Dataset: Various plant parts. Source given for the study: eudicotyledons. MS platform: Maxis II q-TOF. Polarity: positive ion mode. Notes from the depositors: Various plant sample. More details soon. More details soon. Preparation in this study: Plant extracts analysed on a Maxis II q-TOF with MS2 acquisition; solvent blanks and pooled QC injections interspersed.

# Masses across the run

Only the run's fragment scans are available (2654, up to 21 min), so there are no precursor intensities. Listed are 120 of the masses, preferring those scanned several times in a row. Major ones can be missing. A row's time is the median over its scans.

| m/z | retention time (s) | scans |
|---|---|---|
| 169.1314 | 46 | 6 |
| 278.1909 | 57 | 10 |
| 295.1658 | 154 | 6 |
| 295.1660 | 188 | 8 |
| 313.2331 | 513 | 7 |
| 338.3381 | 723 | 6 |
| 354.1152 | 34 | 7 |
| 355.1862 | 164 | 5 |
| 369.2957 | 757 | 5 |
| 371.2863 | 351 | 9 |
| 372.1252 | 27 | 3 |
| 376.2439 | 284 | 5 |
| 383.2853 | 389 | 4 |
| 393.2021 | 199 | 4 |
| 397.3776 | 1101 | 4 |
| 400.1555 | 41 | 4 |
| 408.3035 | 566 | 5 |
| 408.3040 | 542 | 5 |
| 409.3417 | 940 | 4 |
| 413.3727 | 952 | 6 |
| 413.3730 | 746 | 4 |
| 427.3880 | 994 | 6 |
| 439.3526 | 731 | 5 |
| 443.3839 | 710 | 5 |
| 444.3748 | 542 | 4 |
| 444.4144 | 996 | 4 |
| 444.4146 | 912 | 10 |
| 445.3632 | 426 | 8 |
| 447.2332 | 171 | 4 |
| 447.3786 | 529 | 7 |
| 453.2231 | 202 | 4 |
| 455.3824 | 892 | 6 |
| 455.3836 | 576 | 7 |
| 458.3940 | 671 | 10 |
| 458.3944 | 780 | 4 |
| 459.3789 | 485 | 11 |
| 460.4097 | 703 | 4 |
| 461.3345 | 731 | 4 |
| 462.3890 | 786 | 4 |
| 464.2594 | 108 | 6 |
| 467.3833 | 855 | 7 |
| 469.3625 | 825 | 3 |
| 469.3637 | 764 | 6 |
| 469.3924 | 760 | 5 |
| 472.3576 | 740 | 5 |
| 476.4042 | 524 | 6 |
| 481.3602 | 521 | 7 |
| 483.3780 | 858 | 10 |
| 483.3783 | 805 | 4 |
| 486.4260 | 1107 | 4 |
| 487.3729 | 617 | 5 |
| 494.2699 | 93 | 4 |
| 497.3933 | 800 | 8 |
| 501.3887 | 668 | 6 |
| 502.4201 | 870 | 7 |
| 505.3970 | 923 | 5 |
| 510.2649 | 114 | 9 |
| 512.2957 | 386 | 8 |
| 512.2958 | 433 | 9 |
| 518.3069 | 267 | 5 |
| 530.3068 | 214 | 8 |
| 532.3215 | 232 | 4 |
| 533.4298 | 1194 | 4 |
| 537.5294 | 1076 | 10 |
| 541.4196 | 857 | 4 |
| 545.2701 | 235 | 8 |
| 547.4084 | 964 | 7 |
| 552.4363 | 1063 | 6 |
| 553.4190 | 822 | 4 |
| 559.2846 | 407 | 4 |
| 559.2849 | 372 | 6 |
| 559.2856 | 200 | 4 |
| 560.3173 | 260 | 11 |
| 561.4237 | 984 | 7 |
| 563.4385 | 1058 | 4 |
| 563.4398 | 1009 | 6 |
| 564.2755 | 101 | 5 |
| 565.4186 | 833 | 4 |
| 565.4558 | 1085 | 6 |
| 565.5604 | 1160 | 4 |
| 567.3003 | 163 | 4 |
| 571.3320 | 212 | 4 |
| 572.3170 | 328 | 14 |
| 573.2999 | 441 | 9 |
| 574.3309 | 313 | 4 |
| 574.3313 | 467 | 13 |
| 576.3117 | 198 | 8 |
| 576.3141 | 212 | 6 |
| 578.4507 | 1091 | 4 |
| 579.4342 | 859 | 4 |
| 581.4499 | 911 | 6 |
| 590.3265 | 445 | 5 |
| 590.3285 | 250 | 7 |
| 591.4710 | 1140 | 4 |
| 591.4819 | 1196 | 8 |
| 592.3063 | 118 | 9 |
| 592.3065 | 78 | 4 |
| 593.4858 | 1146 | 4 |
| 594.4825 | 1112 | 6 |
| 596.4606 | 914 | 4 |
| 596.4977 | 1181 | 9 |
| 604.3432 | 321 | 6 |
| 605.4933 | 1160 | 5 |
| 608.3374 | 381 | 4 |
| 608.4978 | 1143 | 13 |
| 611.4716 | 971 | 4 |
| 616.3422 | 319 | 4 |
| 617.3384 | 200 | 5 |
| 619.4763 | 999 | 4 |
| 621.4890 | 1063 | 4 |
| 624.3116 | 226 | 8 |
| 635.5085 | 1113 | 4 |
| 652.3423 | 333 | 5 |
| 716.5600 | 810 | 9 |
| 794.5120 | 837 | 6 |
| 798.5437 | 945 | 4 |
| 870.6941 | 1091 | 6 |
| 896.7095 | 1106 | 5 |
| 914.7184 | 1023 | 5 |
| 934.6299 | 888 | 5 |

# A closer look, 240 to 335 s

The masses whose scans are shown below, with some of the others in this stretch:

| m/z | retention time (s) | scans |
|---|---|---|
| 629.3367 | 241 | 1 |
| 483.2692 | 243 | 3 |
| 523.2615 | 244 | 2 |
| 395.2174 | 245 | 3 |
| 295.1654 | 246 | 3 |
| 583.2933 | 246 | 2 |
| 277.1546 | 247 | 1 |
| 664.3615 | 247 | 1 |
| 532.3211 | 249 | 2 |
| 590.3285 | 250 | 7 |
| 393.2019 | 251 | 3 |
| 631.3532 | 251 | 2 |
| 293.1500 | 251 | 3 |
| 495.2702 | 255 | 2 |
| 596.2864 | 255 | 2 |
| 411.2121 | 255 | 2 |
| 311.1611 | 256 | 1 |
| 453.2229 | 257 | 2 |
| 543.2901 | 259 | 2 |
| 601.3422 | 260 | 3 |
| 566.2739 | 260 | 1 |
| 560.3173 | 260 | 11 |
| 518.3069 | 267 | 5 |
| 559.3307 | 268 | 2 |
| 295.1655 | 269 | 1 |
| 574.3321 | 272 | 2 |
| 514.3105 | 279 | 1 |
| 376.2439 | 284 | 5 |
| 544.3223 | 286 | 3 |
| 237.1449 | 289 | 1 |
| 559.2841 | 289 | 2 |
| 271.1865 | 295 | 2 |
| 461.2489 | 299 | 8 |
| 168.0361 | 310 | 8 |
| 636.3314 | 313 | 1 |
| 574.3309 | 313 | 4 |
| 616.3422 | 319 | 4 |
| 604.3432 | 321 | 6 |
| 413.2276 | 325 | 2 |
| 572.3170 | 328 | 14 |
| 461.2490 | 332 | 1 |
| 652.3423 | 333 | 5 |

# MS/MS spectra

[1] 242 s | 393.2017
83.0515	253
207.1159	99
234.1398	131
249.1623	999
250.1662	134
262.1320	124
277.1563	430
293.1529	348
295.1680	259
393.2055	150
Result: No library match. Formula candidates: C20H29N2O6+ 0.12.

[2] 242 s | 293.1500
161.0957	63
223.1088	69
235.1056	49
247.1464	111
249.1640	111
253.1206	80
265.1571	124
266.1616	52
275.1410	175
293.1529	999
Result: Best ion formula, uncertain: C20H21O2+. May be an in-source fragment.
Peak formulas, by exact mass: 161.0957 C11H13O+ (C9H8O lost); 223.1088 C16H15O+ (C4H6O lost); 247.1464 C19H19+ (CH2O2 lost); 249.1640 C19H21+ (CO2 lost); 253.1206 C17H17O2+ (C3H4 lost); 265.1571 C19H21O+ (CO lost); 275.1410 C20H19O+ (H2O lost); 293.1529 precursor

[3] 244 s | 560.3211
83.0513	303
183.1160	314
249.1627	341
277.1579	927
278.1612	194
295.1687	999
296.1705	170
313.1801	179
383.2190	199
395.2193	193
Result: Likely formula C31H42O8 ([M+NH4]+, ion C31H46NO8+).
Peak formulas, by exact mass: 183.1160 C14H15+; 249.1627 C19H21+; 277.1579 C20H21O+; 295.1687 C20H23O2+; 313.1801 C20H25O3+; 383.2190 C24H31O4+ (C7H15NO4 lost); 395.2193 C25H31O4+ (C6H15NO4 lost)
Ranked candidates for C31H42O8 [M+NH4]+: CC=C(C)C(=O)OCC1(C)C2C3C=C(COC(C)=O)CC4C(=O)C(C)=CC4C3(O)C(C)CC21OC(=O)C(C)C (in silico): 0.06; CC=C(C)C(=O)OC12CC(C)C3(O)C4C=C(C)C(=O)C4CC(COC(C)=O)=CC3C1C2(C)COC(=O)C(C)C (in silico): 0.04; other: 0.90

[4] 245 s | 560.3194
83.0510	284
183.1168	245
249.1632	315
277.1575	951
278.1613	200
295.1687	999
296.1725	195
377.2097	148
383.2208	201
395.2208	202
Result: Likely formula C31H42O8 ([M+NH4]+, ion C31H46NO8+).
Peak formulas, by exact mass: 183.1168 C14H15+; 249.1632 C19H21+; 277.1575 C20H21O+; 295.1687 C20H23O2+; 383.2208 C24H31O4+ (C7H15NO4 lost); 395.2208 C25H31O4+ (C6H15NO4 lost)
Ranked candidates for C31H42O8 [M+NH4]+: CC=C(C)C(=O)OCC1(C)C2C3C=C(COC(C)=O)CC4C(=O)C(C)=CC4C3(O)C(C)CC21OC(=O)C(C)C (in silico): 0.06; CC=C(C)C(=O)OC12CC(C)C3(O)C4C=C(C)C(=O)C4CC(COC(C)=O)=CC3C1C2(C)COC(=O)C(C)C (in silico): 0.04; other: 0.90

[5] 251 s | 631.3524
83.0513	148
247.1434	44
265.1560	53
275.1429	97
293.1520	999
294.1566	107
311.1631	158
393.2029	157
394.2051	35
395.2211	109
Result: Best ion formula, uncertain: C34H51N2O9+. This ion alone may not settle the call.
Peak formulas, by exact mass: 247.1434 C14H19N2O2+; 275.1429 C20H19O+

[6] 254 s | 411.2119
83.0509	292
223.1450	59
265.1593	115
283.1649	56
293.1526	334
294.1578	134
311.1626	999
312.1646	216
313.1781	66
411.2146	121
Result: Best ion formula, uncertain: C25H31O5+. This scan alone may not settle the call.
Peak formulas, by exact mass: 223.1450 C17H19+ (C8H12O5 lost); 265.1593 C19H21O+ (C6H10O4 lost); 293.1526 C20H21O2+ (C5H10O3 lost); 311.1626 C20H23O3+ (C5H8O2 lost); 313.1781 C20H25O3+ (C5H6O2 lost); 411.2146 precursor

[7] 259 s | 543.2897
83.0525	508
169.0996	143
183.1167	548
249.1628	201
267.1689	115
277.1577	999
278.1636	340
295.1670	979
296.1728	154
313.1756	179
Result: This mass peaks at the same time as that of scan 3, and the two masses fit one molecule, C31H42O8, as [M+NH4]+ there and [M+H]+ here. The ion is then C31H43O8+.
Peak formulas, by exact mass: 169.0996 C13H13+; 183.1167 C14H15+; 249.1628 C19H21+; 277.1577 C20H21O+; 295.1670 C20H23O2+; 313.1756 C20H25O3+

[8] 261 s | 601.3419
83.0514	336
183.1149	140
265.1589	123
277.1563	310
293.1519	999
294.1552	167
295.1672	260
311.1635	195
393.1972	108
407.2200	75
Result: Best ion formula, uncertain: C33H49N2O8+. This ion alone may not settle the call.
Peak formulas, by exact mass: 183.1149 C14H15+; 265.1589 C19H21O+; 311.1635 C20H23O3+; 393.1972 C20H29N2O6+

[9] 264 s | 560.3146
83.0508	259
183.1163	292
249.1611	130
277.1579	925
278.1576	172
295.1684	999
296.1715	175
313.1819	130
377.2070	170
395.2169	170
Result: Likely formula C31H42O8 ([M+NH4]+, ion C31H46NO8+).
Peak formulas, by exact mass: 83.0508 C5H7O+; 183.1163 C14H15+; 249.1611 C19H21+; 277.1579 C20H21O+; 278.1576 C12H24NO6+; 295.1684 C20H23O2+; 395.2169 C25H31O4+ (C6H15NO4 lost)
Ranked candidates for C31H42O8 [M+NH4]+: CC=C(C)C(=O)OCC1(C)C2C3C=C(COC(C)=O)CC4C(=O)C(C)=CC4C3(O)C(C)CC21OC(=O)C(C)C (in silico): 0.06; CC=C(C)C(=O)OC12CC(C)C3(O)C4C=C(C)C(=O)C4CC(COC(C)=O)=CC3C1C2(C)COC(=O)C(C)C (in silico): 0.04; other: 0.90

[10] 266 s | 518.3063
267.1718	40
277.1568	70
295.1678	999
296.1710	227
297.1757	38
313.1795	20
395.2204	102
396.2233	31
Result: Best ion formula, uncertain: C27H45NNaO7+. This ion alone may not settle the call.
Peak formulas, by exact mass: 295.1678 C18H24NaO2+; 395.2204 C25H31O4+

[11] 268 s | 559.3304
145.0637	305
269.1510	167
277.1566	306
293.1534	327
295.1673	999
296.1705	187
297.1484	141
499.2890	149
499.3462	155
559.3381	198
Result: Likely formula C30H48O8 ([M+Na]+, ion C30H48NaO8+). This ion alone may not settle the call.

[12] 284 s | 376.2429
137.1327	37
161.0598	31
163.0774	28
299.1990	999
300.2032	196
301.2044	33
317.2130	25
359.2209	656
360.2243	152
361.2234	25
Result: Likely formula C22H30O4 ([M+NH4]+, ion C22H34NO4+).
Peak formulas, by exact mass: 299.1990 C20H27O2+ (C2H7NO2 lost); 359.2209 C22H31O4+ (NH3 lost)

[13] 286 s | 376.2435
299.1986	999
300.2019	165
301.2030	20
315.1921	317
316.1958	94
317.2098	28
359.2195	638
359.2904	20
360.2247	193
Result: Likely formula C22H30O4 ([M+NH4]+, ion C22H34NO4+).
Peak formulas, by exact mass: 299.1986 C20H27O2+ (C2H7NO2 lost); 315.1921 C20H27O3+ (C2H7NO lost); 359.2195 C22H31O4+ (NH3 lost)

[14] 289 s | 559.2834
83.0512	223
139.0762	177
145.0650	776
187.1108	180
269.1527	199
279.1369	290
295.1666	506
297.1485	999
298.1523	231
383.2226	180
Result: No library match. Formula candidates: C31H44O7P+ 0.14; C38H39O4+ 0.11.

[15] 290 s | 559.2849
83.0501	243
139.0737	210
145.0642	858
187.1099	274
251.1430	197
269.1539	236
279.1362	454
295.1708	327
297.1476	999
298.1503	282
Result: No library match. Formula candidates: C24H48O12P+ 0.24; C29H44NaO9+ 0.10.

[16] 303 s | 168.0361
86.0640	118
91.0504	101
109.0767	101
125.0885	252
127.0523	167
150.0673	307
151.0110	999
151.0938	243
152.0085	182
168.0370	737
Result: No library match. No confident formula.

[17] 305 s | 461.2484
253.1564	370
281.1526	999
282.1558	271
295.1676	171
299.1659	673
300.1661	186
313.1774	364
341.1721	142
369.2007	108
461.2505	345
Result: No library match. Formula candidates: C21H37N2O9+ 0.13.

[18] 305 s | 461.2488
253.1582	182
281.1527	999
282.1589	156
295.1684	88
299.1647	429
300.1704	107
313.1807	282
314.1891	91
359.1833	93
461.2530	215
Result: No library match. Formula candidates: C21H37N2O9+ 0.08.

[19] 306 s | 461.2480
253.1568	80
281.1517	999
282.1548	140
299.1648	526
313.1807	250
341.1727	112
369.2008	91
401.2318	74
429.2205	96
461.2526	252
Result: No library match. Formula candidates: C21H37N2O9+ 0.10.

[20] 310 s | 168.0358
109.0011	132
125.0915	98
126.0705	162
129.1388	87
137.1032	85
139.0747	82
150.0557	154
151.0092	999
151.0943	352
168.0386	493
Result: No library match. No confident formula. Losses from the precursor: NH3 to 151.0092.

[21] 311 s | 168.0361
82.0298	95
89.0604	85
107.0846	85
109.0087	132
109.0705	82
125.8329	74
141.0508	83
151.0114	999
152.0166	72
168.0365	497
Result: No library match. No confident formula.

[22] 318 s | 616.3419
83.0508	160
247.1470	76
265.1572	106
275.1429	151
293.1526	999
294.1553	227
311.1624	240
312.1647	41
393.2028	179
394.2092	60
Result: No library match. Formula candidates: C27H55NO12P+ 0.09. By mass alone: 83.0508 C5H7O+.

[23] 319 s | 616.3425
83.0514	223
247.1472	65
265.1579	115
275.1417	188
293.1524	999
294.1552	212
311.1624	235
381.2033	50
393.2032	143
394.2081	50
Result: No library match. Formula candidates: C27H55NO12P+ 0.12.

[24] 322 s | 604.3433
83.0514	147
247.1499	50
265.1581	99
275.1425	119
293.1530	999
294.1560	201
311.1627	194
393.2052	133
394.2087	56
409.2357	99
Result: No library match. Formula candidates: C31H51NNaO9+ 0.08.

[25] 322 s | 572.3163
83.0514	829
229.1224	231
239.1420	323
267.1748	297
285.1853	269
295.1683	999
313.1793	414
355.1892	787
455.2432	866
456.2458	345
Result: Likely formula C32H42O8 ([M+NH4]+, ion C32H46NO8+).
Peak formulas, by exact mass: 229.1224 C15H17O2+; 239.1420 C17H19O+; 267.1748 C19H23O+; 285.1853 C19H25O2+; 295.1683 C20H23O2+; 313.1793 C20H25O3+; 355.1892 C22H27O4+; 455.2432 C27H35O6+ (C5H11NO2 lost)

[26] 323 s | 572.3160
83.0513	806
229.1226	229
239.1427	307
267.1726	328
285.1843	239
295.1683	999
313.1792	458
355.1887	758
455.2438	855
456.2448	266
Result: Likely formula C32H42O8 ([M+NH4]+, ion C32H46NO8+).
Peak formulas, by exact mass: 229.1226 C15H17O2+; 239.1427 C17H19O+; 267.1726 C19H23O+; 285.1843 C19H25O2+; 295.1683 C20H23O2+; 313.1792 C20H25O3+; 355.1887 C22H27O4+; 455.2438 C27H35O6+ (C5H11NO2 lost)

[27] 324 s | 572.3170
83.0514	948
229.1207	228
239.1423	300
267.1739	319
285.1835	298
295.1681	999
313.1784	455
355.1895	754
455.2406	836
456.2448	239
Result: Likely formula C32H42O8 ([M+NH4]+, ion C32H46NO8+).
Peak formulas, by exact mass: 229.1207 C15H17O2+; 239.1423 C17H19O+; 267.1739 C19H23O+; 285.1835 C19H25O2+; 295.1681 C20H23O2+; 313.1784 C20H25O3+; 355.1895 C22H27O4+; 455.2406 C27H35O6+ (C5H11NO2 lost)

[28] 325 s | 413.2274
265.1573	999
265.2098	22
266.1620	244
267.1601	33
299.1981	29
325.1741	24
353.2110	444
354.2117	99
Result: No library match. No confident formula.

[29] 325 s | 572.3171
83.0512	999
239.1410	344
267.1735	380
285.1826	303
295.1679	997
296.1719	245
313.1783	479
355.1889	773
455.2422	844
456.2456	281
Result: Likely formula C32H42O8 ([M+NH4]+, ion C32H46NO8+).
Peak formulas, by exact mass: 239.1410 C17H19O+; 267.1735 C19H23O+; 285.1826 C19H25O2+; 295.1679 C20H23O2+; 313.1783 C20H25O3+; 355.1889 C22H27O4+; 455.2422 C27H35O6+ (C5H11NO2 lost)

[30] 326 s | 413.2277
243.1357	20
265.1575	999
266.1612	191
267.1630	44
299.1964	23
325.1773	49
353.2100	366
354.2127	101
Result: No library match. Formula candidates: C20H33N2O7+ 0.14.

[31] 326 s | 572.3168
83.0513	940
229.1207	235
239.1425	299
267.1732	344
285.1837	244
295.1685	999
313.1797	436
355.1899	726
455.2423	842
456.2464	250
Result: Likely formula C32H42O8 ([M+NH4]+, ion C32H46NO8+).
Peak formulas, by exact mass: 229.1207 C15H17O2+; 239.1425 C17H19O+; 267.1732 C19H23O+; 285.1837 C19H25O2+; 295.1685 C20H23O2+; 313.1797 C20H25O3+; 355.1899 C22H27O4+; 455.2423 C27H35O6+ (C5H11NO2 lost)

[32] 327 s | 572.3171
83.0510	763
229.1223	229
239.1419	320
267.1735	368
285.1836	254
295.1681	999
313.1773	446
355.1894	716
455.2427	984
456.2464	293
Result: Likely formula C32H42O8 ([M+NH4]+, ion C32H46NO8+).
Peak formulas, by exact mass: 229.1223 C15H17O2+; 239.1419 C17H19O+; 267.1735 C19H23O+; 285.1836 C19H25O2+; 295.1681 C20H23O2+; 313.1773 C20H25O3+; 355.1894 C22H27O4+; 455.2427 C27H35O6+ (C5H11NO2 lost)

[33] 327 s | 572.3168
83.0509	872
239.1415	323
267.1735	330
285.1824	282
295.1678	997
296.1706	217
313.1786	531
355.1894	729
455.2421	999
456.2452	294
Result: Likely formula C32H42O8 ([M+NH4]+, ion C32H46NO8+).
Peak formulas, by exact mass: 239.1415 C17H19O+; 267.1735 C19H23O+; 285.1824 C19H25O2+; 295.1678 C20H23O2+; 313.1786 C20H25O3+; 355.1894 C22H27O4+; 455.2421 C27H35O6+ (C5H11NO2 lost)

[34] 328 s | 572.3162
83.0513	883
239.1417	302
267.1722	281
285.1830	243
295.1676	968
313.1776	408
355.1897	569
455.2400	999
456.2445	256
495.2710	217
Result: Likely formula C32H42O8 ([M+NH4]+, ion C32H46NO8+).
Peak formulas, by exact mass: 239.1417 C17H19O+; 267.1722 C19H23O+; 285.1830 C19H25O2+; 295.1676 C20H23O2+; 313.1776 C20H25O3+; 355.1897 C22H27O4+; 455.2400 C27H35O6+ (C5H11NO2 lost); 495.2710 C30H39O6+ (C2H7NO2 lost)

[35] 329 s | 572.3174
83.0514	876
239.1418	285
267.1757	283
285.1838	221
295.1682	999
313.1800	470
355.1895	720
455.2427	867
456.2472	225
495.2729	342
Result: Likely formula C32H42O8 ([M+NH4]+, ion C32H46NO8+).
Peak formulas, by exact mass: 239.1418 C17H19O+; 267.1757 C19H23O+; 285.1838 C19H25O2+; 295.1682 C20H23O2+; 313.1800 C20H25O3+; 355.1895 C22H27O4+; 455.2427 C27H35O6+ (C5H11NO2 lost); 495.2729 C30H39O6+ (C2H7NO2 lost)

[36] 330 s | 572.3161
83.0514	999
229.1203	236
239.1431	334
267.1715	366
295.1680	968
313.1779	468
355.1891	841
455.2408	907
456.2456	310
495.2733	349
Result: Likely formula C32H42O8 ([M+NH4]+, ion C32H46NO8+).
Peak formulas, by exact mass: 229.1203 C15H17O2+; 239.1431 C17H19O+; 267.1715 C19H23O+; 295.1680 C20H23O2+; 313.1779 C20H25O3+; 355.1891 C22H27O4+; 455.2408 C27H35O6+ (C5H11NO2 lost); 495.2733 C30H39O6+ (C2H7NO2 lost)

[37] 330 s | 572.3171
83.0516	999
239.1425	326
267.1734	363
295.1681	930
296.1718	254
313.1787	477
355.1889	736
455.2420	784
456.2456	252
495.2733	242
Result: Likely formula C32H42O8 ([M+NH4]+, ion C32H46NO8+). Likely class: Prenol lipids.
Peak formulas, by exact mass: 239.1425 C17H19O+; 267.1734 C19H23O+; 295.1681 C20H23O2+; 313.1787 C20H25O3+; 355.1889 C22H27O4+; 455.2420 C27H35O6+ (C5H11NO2 lost); 495.2733 C30H39O6+ (C2H7NO2 lost)

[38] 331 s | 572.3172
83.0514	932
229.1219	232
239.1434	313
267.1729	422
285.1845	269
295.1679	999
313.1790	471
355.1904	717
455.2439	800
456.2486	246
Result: Likely formula C32H42O8 ([M+NH4]+, ion C32H46NO8+).
Peak formulas, by exact mass: 229.1219 C15H17O2+; 239.1434 C17H19O+; 267.1729 C19H23O+; 285.1845 C19H25O2+; 295.1679 C20H23O2+; 313.1790 C20H25O3+; 355.1904 C22H27O4+; 455.2439 C27H35O6+ (C5H11NO2 lost)

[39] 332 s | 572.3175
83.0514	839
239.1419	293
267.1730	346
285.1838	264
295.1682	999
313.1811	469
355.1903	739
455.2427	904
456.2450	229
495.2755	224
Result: Likely formula C32H42O8 ([M+NH4]+, ion C32H46NO8+).
Peak formulas, by exact mass: 239.1419 C17H19O+; 267.1730 C19H23O+; 285.1838 C19H25O2+; 295.1682 C20H23O2+; 313.1811 C20H25O3+; 355.1903 C22H27O4+; 455.2427 C27H35O6+ (C5H11NO2 lost); 495.2755 C30H39O6+ (C2H7NO2 lost)

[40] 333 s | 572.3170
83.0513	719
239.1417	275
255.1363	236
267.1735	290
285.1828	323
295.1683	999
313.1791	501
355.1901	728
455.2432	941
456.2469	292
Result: Likely formula C32H42O8 ([M+NH4]+, ion C32H46NO8+). Likely class: Prenol lipids.
Peak formulas, by exact mass: 239.1417 C17H19O+; 255.1363 C17H19O2+; 267.1735 C19H23O+; 285.1828 C19H25O2+; 295.1683 C20H23O2+; 313.1791 C20H25O3+; 355.1901 C22H27O4+; 455.2432 C27H35O6+ (C5H11NO2 lost)

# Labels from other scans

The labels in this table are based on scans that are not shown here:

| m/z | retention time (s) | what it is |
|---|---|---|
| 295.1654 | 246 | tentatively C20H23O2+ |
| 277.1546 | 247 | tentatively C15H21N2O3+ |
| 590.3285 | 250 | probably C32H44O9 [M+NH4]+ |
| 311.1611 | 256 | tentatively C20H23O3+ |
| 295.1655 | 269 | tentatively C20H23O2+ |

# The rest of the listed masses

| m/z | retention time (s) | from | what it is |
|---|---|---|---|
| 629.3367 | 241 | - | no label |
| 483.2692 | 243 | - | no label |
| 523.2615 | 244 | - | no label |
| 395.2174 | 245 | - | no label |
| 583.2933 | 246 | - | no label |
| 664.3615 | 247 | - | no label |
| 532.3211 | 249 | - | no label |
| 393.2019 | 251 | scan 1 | no label |
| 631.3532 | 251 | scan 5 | tentatively C34H51N2O9+ |
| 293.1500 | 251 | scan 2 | tentatively C20H21O2+ |
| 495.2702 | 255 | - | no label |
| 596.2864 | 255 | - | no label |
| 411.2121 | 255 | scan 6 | tentatively C25H31O5+ |
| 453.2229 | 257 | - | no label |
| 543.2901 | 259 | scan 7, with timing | probably [M+H]+ of the molecule that gives 560.3173 (C31H42O8) |
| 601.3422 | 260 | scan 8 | tentatively C33H49N2O8+ |
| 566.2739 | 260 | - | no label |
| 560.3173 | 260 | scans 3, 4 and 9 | probably C31H42O8 [M+NH4]+ |
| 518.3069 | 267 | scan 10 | tentatively C27H45NNaO7+ |
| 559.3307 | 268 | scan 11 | probably C30H48O8 [M+Na]+ |
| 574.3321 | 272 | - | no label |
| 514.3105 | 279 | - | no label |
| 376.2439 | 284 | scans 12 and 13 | probably C22H30O4 [M+NH4]+ |
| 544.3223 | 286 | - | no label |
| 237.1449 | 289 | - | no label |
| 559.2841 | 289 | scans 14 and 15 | no label |
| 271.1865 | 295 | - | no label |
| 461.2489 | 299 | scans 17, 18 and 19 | no label |
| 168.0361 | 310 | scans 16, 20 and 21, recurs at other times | no label (perhaps background, or a peak's tail) |
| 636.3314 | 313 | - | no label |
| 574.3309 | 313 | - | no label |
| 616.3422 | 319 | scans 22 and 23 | no label |
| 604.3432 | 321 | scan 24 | no label |
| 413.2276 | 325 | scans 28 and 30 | no label |
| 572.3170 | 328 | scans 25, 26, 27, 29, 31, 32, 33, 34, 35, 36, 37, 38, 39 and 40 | probably C32H42O8 [M+NH4]+ |
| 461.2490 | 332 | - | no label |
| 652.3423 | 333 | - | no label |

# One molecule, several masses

- At 260 s, 2 masses probably come from one molecule, C31H42O8: 560.3173 [M+NH4]+ and 543.2901 [M+H]+.